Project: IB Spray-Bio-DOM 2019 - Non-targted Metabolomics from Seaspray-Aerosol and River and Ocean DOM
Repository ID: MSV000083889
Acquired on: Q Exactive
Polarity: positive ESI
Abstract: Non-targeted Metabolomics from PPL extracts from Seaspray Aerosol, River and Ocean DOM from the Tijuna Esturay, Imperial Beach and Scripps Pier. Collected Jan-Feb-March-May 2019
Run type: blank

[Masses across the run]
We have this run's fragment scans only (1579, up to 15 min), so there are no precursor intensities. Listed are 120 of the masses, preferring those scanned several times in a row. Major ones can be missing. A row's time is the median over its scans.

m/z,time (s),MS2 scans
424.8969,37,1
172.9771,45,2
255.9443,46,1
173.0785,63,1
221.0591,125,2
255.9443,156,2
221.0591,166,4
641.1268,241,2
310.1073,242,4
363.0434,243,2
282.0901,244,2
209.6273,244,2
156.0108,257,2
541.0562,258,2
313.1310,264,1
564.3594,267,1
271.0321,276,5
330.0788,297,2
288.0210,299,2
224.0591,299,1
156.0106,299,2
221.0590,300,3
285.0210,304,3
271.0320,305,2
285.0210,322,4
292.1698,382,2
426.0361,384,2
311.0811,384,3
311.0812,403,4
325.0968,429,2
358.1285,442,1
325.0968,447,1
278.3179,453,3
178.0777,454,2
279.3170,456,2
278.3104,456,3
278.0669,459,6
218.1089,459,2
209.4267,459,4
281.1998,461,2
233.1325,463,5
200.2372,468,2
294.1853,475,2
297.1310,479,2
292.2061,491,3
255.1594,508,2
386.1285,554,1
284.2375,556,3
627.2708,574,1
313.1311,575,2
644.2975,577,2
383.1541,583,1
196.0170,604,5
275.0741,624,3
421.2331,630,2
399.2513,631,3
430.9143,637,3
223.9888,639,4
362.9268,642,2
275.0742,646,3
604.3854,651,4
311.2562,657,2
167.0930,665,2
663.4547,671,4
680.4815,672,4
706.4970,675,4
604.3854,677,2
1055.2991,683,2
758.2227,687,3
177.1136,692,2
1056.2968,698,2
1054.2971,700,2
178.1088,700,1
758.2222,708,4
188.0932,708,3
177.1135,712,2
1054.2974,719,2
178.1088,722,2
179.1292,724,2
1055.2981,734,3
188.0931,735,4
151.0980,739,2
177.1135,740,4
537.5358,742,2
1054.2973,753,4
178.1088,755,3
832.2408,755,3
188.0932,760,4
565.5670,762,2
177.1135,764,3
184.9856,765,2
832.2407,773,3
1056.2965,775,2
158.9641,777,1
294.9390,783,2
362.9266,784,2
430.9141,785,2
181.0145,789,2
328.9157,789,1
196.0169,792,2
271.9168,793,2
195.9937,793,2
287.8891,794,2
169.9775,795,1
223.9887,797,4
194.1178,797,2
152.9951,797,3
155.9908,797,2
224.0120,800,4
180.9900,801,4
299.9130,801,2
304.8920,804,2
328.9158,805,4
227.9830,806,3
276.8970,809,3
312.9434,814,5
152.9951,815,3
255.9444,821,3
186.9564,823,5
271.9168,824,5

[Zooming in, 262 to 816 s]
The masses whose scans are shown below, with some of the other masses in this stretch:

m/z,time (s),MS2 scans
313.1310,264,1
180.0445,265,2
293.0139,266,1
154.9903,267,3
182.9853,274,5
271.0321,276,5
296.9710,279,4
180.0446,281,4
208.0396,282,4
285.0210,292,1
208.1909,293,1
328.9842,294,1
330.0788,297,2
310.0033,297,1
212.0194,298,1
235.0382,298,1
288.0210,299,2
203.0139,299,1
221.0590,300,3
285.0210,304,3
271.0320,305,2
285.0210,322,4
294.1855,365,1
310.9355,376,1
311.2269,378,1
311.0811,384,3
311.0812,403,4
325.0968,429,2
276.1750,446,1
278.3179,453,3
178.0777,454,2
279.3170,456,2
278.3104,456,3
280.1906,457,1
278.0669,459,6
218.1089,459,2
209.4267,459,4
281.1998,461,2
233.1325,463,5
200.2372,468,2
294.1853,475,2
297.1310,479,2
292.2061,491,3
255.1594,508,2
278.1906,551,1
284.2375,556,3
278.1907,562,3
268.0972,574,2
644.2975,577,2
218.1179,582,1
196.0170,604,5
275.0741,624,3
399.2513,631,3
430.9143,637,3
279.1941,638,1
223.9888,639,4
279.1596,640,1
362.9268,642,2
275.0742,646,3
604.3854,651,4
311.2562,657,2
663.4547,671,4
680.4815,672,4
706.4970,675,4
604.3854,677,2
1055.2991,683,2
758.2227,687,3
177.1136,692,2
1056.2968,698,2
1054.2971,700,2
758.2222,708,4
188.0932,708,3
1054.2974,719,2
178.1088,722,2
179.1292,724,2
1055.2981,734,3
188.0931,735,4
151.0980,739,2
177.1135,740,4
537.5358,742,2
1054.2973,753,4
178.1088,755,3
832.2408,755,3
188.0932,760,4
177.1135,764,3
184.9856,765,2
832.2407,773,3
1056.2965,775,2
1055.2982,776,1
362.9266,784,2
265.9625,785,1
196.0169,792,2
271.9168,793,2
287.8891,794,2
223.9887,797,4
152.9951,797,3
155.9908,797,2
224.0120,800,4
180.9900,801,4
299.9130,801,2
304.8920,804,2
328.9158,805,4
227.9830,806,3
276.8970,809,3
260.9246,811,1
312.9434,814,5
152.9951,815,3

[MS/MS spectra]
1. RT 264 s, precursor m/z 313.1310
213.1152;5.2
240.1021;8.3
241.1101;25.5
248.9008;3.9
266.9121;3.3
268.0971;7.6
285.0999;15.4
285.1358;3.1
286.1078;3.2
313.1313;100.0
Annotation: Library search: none. Formula: undetermined. Precursor loses CO to 285.1358, C2H4 to 285.0999.

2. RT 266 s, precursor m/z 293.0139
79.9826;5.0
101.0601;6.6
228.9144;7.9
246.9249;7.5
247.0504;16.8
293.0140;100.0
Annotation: The ion is C9H10N4NaO2S2+. This ion alone may not settle the call.

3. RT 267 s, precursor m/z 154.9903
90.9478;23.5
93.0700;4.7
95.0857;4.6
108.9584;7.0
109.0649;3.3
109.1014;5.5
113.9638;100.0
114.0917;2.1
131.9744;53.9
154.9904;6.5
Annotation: Probably not a sample metabolite as such: iron adduct ion, FeC4H7N2O+. Confidence 0.92.

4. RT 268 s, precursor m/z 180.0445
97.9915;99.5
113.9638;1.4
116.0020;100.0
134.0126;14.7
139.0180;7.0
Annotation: Probably not a sample metabolite as such: calcium adduct ion, CaC6H10N3O+. Confidence 0.90.

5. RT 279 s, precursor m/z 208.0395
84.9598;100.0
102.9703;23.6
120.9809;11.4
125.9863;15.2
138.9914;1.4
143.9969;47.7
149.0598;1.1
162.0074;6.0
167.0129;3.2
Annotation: Probably not a sample metabolite as such: calcium adduct ion, CaC7H10N3O2+. Confidence 0.80.

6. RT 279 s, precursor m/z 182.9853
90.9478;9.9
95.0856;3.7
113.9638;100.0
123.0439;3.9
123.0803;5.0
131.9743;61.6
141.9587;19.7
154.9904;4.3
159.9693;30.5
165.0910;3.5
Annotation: Likely inorganic or metal-containing ion. A better scan would help confirm this. Confidence 0.78.

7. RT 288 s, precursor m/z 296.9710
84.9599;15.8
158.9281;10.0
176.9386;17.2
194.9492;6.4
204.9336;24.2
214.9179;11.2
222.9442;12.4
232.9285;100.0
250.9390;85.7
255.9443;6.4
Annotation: Likely inorganic or metal-containing ion. Confidence 0.80.

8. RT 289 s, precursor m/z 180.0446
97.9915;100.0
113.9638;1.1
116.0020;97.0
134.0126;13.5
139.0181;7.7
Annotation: Probably not a sample metabolite as such: calcium adduct ion, CaC6H10N3O+. Confidence 0.90.

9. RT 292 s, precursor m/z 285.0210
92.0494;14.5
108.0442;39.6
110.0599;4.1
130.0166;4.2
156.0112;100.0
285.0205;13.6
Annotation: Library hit: Sulfachloropyridazine; C10H9ClN4O2S; [M+H]+; Nc1ccc(S(=O)(=O)Nc2ccc(Cl)nn2)cc1. Isomers are not excluded. (Benzenoids / Benzene and substituted derivatives).
Fragment ions:
92.0494 = C6H6N+ from *c1ccc(N)cc1
108.0442 = C6H6NO+
110.0599 = C6H8NO+
130.0166 = C4H5ClN3+ from *Nc1ccc(Cl)nn1
156.0112 = C6H6NO2S+ from *S(=O)(=O)c1ccc(N)cc1
285.0205 = precursor

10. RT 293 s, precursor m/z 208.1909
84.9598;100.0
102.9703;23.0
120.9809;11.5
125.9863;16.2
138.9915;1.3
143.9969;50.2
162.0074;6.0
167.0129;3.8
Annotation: Ion formula probably C10H26NO3+. This spectrum alone may not be enough to confirm it. Some main peaks are unassigned, so the spectrum may be mixed.

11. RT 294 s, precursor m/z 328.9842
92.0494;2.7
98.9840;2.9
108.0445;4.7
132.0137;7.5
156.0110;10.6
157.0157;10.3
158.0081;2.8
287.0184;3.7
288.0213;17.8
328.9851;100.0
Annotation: Comes out with scan 9, and the two masses fit one molecule, C10H9ClN4O2S, as [M+H]+ there and [M+2Na-H]+ here. Without that clue: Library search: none. Formula: undetermined. Small ions: 108.0445 C6H6NO+, 92.0494 C6H6N+.

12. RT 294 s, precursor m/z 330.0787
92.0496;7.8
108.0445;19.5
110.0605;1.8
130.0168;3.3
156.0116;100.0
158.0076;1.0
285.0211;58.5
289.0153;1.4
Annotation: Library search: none. Formula: undetermined. Precursor loses C2H7N to 285.0211. Small ions: 108.0445 C6H6NO+, 92.0496 C6H6N+.

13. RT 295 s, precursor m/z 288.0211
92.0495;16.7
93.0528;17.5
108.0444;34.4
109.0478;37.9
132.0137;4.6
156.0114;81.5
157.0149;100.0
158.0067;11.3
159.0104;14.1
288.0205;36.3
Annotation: The ion is C10H11ClN3O3S+. Confidence 0.92.
Fragment ions:
92.0495 = C6H6N+
108.0444 = C6H6NO+
156.0114 = C6H6NO2S+
159.0104 = C6H7O3S+
288.0205 = precursor

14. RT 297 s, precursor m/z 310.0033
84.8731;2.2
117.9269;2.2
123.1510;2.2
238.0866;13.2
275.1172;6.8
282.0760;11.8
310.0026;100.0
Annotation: Ion formula probably C10H10ClN3NaO3S+. This ion alone may not settle the call.

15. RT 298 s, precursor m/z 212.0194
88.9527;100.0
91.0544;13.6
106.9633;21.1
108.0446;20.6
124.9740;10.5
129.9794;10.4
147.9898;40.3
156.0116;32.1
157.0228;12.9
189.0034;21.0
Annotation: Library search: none. Formula: undetermined. Small ions: 108.0446 C6H6NO+.

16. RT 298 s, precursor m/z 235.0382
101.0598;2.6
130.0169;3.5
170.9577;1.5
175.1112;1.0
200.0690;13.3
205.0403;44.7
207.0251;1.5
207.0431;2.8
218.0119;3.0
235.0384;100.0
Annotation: Ion formula probably C10H8ClN4O+.

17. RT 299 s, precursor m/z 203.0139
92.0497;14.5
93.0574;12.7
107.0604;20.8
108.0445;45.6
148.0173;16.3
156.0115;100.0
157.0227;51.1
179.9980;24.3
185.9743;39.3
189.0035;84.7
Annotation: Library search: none. Formula: undetermined. Small ions: 108.0445 C6H6NO+, 107.0604 C6H7N2+.

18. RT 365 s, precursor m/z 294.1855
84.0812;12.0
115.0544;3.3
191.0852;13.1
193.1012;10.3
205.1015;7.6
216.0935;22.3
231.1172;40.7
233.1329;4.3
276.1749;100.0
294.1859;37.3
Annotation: Likely E-10-Hydroxyamitriptyline, CN(C)CCC=C1c2ccccc2CC(O)c2ccccc21 (C20H23NO, [M+H]+). Confidence 0.71. Likely class: Dibenzocycloheptenes.
Structure candidates for C20H23NO [M+H]+, most likely first:
E-10-Hydroxyamitriptyline, CN(C)CCC=C1c2ccccc2CC(O)c2ccccc21 (0.71)
CN(C)CCCC1(O)c2ccccc2C=Cc2ccccc21 (0.05)
other (0.24)
Fragment ions:
84.0812 = C5H10N+
191.0852 = C15H11+
193.1012 = C15H13+
205.1015 = C16H13+ (loss of C4H11NO)
216.0935 = C17H12+•
231.1172 = C18H15+
233.1329 = C18H17+ (loss of C2H7NO)
276.1749 = C20H22N+ (loss of H2O)
294.1859 = precursor

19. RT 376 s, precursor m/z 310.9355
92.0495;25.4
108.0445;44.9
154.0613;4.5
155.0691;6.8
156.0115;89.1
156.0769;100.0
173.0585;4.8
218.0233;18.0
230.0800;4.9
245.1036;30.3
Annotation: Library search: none. Formula: undetermined. Small ions: 108.0445 C6H6NO+, 92.0495 C6H6N+.

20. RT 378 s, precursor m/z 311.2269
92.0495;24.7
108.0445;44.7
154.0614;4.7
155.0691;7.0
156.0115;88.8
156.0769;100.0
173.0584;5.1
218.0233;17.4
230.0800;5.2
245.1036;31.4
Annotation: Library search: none. Formula: undetermined. Small ions: 108.0445 C6H6NO+, 92.0495 C6H6N+.

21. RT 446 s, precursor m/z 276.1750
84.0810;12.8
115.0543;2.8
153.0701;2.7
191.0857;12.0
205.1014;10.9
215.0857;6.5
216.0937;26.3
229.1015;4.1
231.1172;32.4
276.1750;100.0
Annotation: Likely cyclobenzaprine, CN(C)CCC=C1c2ccccc2C=Cc2ccccc21 (C20H21N, [M+H]+). Confidence 0.75. Likely class: Dibenzocycloheptenes.
Structure candidates for C20H21N [M+H]+, most likely first:
cyclobenzaprine, CN(C)CCC=C1c2ccccc2C=Cc2ccccc21 (0.75)
other (0.25)
Fragment ions:
84.0810 = C5H10N+
115.0543 = C9H7+
153.0701 = C12H9+
191.0857 = C15H11+ (loss of C5H11N)
205.1014 = C16H13+ from *C=C1c2ccccc2C=Cc2ccccc21
216.0937 = C17H12+•
231.1172 = C18H15+ (loss of C2H7N)
276.1750 = precursor

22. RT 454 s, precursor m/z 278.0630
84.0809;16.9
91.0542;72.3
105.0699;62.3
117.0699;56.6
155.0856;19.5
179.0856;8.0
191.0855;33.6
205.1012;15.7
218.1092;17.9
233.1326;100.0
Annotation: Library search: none. Formula: undetermined. Small ions: 91.0542 C7H7+, 84.0809 C5H10N+.

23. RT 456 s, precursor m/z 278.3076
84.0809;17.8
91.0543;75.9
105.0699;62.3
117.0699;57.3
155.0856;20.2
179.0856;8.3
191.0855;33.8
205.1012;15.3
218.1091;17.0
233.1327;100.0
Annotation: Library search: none. Formula: undetermined.

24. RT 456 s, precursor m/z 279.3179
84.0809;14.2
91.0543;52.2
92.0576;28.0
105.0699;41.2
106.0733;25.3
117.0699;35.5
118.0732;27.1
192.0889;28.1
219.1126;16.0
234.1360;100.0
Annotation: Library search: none. Formula: undetermined.

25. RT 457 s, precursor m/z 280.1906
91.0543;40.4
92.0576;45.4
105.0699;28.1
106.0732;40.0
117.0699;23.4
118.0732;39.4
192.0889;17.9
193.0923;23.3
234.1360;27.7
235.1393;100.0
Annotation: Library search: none. Formula: undetermined. Small ions: 117.0699 C9H9+, 105.0699 C8H9+, 91.0543 C7H7+.

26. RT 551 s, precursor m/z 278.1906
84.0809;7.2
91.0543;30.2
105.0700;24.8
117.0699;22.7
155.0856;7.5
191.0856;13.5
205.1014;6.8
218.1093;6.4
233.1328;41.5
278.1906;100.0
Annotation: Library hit: Amitriptyline; C20H23N; [M+H]+; CN(C)CCC=C1c2ccccc2CCc2ccccc21. Regioisomers cannot be ruled out by MS2. (Benzenoids / Dibenzocycloheptenes).
Fragment ions:
84.0809 = C5H10N+
91.0543 = C7H7+ benzyl/tropylium
105.0700 = C8H9+
117.0699 = C9H9+
155.0856 = C12H11+
191.0856 = C15H11+ (loss of C5H13N)
205.1014 = C16H13+ from *C=C1c2ccccc2CCc2ccccc21
218.1093 = C17H14+•
233.1328 = C18H17+ (loss of C2H7N)
278.1906 = precursor

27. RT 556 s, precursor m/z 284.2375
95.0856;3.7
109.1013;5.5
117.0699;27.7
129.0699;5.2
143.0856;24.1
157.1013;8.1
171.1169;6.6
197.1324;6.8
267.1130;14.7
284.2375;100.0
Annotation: The ion is C20H30N+. Confidence 1.00.
Fragment ions:
95.0856 = C7H11+
109.1013 = C8H13+
117.0699 = C9H9+
129.0699 = C10H9+
143.0856 = C11H11+
157.1013 = C12H13+
171.1169 = C13H15+
197.1324 = C15H17+ (loss of C5H13N)
284.2375 = precursor

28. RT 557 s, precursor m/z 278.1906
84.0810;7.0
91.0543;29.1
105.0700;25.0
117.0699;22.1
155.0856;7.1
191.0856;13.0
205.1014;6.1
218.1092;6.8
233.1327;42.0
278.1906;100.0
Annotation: [M+H]+ of Amitriptyline (C20H23N); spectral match. CN(C)CCC=C1c2ccccc2CCc2ccccc21 Stereochemistry is not determined. Class: Benzenoids / Dibenzocycloheptenes.
Fragment ions:
84.0810 = C5H10N+
91.0543 = C7H7+ benzyl/tropylium
105.0700 = C8H9+
117.0699 = C9H9+
155.0856 = C12H11+
191.0856 = C15H11+ (loss of C5H13N)
205.1014 = C16H13+ from *C=C1c2ccccc2CCc2ccccc21
218.1092 = C17H14+•
233.1327 = C18H17+ (loss of C2H7N)
278.1906 = precursor

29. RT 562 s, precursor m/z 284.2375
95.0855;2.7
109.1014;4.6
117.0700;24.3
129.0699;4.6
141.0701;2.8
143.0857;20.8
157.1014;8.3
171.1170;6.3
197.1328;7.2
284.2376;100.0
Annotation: The ion is C20H30N+. Confidence 1.00.
Fragment ions:
95.0855 = C7H11+
109.1014 = C8H13+
117.0700 = C9H9+
129.0699 = C10H9+
141.0701 = C11H9+
143.0857 = C11H11+
157.1014 = C12H13+
171.1170 = C13H15+
197.1328 = C15H17+ (loss of C5H13N)
284.2376 = precursor

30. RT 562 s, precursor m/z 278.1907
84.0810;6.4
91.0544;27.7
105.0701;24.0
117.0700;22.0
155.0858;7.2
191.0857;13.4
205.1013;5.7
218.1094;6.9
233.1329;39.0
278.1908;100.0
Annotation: C20H23N, seen as [M+H]+. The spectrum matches Amitriptyline, c1ccc2c(c1)C(=CCCN(C)C)c1ccccc1CC2 (MSI level 2). Regioisomers cannot be ruled out by MS2.
Fragment ions:
84.0810 = C5H10N+
91.0544 = C7H7+ benzyl/tropylium
105.0701 = C8H9+
117.0700 = C9H9+
155.0858 = C12H11+
191.0857 = C15H11+ (loss of C5H13N)
205.1013 = C16H13+ from *C=C1c2ccccc2CCc2ccccc21
218.1094 = C17H14+•
233.1329 = C18H17+ (loss of C2H7N)
278.1908 = precursor

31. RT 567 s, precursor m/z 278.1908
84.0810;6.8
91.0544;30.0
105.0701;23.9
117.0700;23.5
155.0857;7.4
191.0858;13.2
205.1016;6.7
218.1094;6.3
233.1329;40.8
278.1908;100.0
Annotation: C20H23N, seen as [M+H]+. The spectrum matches Amitriptyline, CN(C)CCC=C1c2ccccc2CCc2ccccc21 (MSI level 2). Stereochemistry is not determined.
Fragment ions:
84.0810 = C5H10N+
91.0544 = C7H7+ benzyl/tropylium
105.0701 = C8H9+
117.0700 = C9H9+
155.0857 = C12H11+
191.0858 = C15H11+ (loss of C5H13N)
205.1016 = C16H13+ from *C=C1c2ccccc2CCc2ccccc21
218.1094 = C17H14+•
233.1329 = C18H17+ (loss of C2H7N)
278.1908 = precursor

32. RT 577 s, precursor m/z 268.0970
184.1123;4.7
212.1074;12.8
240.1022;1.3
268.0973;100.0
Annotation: The ion is C16H14NO3+. Confidence 1.00. Likely class: Coumarins and derivatives.
Fragment ions:
184.1123 = C13H14N+ (loss of C3O3)
212.1074 = C14H14NO+ (loss of C2O2)
240.1022 = C15H14NO2+ (loss of CO)
268.0973 = precursor

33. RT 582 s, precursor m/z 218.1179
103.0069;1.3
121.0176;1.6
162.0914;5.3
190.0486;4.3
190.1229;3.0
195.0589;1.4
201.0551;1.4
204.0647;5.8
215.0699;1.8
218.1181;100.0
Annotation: Ion formula probably C13H16NO2+.

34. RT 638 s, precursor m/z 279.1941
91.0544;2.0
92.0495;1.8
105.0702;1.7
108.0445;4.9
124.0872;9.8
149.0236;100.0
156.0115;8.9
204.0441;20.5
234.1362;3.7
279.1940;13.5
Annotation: The ion is C20H24N+. The selected precursor is its M+1 isotope peak.

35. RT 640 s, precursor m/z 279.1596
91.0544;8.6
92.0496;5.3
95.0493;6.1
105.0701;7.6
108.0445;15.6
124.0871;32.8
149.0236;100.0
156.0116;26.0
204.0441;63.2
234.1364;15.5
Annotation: [M+H]+ of C16H22O4; probably Dibutyl phthalate, CCCCOC(=O)c1ccccc1C(=O)OCCCC or a near isomer.

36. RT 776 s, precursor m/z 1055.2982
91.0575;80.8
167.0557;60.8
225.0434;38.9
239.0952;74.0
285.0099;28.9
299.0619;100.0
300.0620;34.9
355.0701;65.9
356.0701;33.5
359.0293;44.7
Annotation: Likely siloxane background ion. Confidence 0.95.

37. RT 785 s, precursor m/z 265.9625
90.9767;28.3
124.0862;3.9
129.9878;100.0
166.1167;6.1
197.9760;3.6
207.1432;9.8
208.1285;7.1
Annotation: Likely inorganic or metal-containing ion. Confidence 0.80.

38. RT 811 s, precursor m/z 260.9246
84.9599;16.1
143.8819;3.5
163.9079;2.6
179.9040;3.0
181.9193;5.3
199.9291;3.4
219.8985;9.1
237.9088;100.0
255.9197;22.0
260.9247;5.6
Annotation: Likely inorganic or metal-containing ion. Confidence 0.80.

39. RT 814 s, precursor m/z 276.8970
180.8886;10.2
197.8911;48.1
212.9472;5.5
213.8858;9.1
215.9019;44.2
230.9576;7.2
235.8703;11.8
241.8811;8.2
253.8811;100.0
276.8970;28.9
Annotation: Likely inorganic or metal-containing ion. Confidence 0.80.

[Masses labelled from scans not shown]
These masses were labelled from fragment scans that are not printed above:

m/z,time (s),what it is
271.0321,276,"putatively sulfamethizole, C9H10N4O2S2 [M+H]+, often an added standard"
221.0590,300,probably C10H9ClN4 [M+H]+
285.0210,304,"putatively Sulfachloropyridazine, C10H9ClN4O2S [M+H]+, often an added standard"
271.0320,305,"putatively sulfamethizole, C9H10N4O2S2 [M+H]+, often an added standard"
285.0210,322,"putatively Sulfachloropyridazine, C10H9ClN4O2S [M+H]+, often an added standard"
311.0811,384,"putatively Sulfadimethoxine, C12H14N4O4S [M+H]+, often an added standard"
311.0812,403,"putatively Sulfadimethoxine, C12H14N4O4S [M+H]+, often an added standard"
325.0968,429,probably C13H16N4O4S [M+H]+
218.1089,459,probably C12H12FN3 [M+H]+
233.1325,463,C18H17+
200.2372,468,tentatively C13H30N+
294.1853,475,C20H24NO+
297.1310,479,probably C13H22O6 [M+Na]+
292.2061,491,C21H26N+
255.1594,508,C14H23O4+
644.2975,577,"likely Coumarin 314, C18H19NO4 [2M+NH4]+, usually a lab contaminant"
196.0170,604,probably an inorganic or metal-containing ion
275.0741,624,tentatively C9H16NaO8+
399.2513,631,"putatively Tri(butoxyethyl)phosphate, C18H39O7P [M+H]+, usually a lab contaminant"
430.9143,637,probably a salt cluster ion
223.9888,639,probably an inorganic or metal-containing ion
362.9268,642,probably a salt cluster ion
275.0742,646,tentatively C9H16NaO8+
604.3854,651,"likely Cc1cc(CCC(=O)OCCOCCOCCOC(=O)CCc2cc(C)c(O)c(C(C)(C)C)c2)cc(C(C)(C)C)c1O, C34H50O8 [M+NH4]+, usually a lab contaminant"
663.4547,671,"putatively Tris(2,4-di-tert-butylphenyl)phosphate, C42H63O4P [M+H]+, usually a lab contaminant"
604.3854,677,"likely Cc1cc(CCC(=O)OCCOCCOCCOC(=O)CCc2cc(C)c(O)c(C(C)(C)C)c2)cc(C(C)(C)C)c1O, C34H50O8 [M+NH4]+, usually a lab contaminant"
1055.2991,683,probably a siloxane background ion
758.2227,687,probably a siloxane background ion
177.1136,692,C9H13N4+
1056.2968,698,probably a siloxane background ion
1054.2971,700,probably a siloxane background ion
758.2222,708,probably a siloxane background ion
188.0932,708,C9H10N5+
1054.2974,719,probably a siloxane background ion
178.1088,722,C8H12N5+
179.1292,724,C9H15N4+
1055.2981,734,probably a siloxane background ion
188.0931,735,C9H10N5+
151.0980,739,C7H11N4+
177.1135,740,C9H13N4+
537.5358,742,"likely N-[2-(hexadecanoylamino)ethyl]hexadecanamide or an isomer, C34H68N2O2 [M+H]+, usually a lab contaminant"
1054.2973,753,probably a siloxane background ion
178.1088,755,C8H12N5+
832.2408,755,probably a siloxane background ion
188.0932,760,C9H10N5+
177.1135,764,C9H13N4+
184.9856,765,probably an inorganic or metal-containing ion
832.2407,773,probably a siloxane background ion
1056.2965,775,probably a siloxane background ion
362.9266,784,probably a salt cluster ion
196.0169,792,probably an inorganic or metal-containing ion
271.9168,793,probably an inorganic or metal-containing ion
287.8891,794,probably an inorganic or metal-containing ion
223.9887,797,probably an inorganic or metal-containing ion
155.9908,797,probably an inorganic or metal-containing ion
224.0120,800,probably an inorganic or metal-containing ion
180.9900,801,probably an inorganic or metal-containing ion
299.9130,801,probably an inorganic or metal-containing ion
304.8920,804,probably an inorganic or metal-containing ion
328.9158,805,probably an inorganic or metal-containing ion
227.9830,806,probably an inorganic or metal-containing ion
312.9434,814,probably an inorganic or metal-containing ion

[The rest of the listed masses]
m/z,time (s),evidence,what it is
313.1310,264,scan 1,unknown
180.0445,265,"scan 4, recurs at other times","probably a calcium adduct ion (perhaps background, or a peak's tail)"
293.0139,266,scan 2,probably C9H10N4NaO2S2+
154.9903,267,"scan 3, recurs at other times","probably an iron adduct ion (perhaps background, or a peak's tail)"
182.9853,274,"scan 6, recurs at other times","probably an inorganic or metal-containing ion (perhaps background, or a peak's tail)"
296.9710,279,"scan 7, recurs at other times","probably an inorganic or metal-containing ion (perhaps background, or a peak's tail)"
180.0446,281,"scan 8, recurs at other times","probably a calcium adduct ion (perhaps background, or a peak's tail)"
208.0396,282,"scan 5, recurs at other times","probably a calcium adduct ion (perhaps background, or a peak's tail)"
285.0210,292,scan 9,"putatively Sulfachloropyridazine, C10H9ClN4O2S [M+H]+, often an added standard"
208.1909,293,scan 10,tentatively C10H26NO3+ (the spectrum may be mixed)
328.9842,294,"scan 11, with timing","probably [M+2Na-H]+ of the molecule that gives 285.0210 (putatively Sulfachloropyridazine), often an added standard"
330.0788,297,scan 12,unknown
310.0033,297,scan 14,tentatively C10H10ClN3NaO3S+
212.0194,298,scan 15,unknown
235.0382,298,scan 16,tentatively C10H8ClN4O+
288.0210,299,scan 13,C10H11ClN3O3S+
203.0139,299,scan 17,unknown
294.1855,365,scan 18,"likely E-10-Hydroxyamitriptyline, C20H23NO [M+H]+"
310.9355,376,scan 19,unknown
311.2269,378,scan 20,unknown
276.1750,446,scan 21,"likely cyclobenzaprine, C20H21N [M+H]+"
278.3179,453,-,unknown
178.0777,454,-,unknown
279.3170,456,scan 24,unknown
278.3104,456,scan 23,unknown
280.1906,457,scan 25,unknown
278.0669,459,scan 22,unknown
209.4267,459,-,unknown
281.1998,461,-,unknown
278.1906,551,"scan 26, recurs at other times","putatively Amitriptyline, C20H23N [M+H]+ (perhaps background, or a peak's tail)"
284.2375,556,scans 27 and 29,C20H30N+
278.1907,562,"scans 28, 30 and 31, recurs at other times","putatively Amitriptyline, C20H23N [M+H]+ (perhaps background, or a peak's tail)"
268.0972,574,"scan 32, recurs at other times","C16H14NO3+ (perhaps background, or a peak's tail)"
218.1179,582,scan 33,tentatively C13H16NO2+
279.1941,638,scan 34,perhaps an isotope peak of C20H24N+
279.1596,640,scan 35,"likely Dibutyl phthalate or an isomer, C16H22O4 [M+H]+, usually a lab contaminant"
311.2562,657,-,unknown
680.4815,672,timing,"probably [M+NH4]+ of the molecule that gives 663.4547 (putatively Tris(2,4-di-tert-butylphenyl)phosphate), usually a lab contaminant"
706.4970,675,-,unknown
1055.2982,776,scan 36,probably a siloxane background ion
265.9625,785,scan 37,probably an inorganic or metal-containing ion
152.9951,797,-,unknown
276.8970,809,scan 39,probably an inorganic or metal-containing ion
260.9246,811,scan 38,probably an inorganic or metal-containing ion
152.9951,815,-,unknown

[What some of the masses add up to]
- At 292 s, 2 masses probably come from one molecule, putatively Sulfachloropyridazine (C10H9ClN4O2S), often an added standard: 285.0210 [M+H]+ and 328.9842 [M+2Na-H]+.
- At 671 s, 2 masses probably come from one molecule, putatively Tris(2,4-di-tert-butylphenyl)phosphate (C42H63O4P), usually a lab contaminant: 663.4547 [M+H]+ and 680.4815 [M+NH4]+.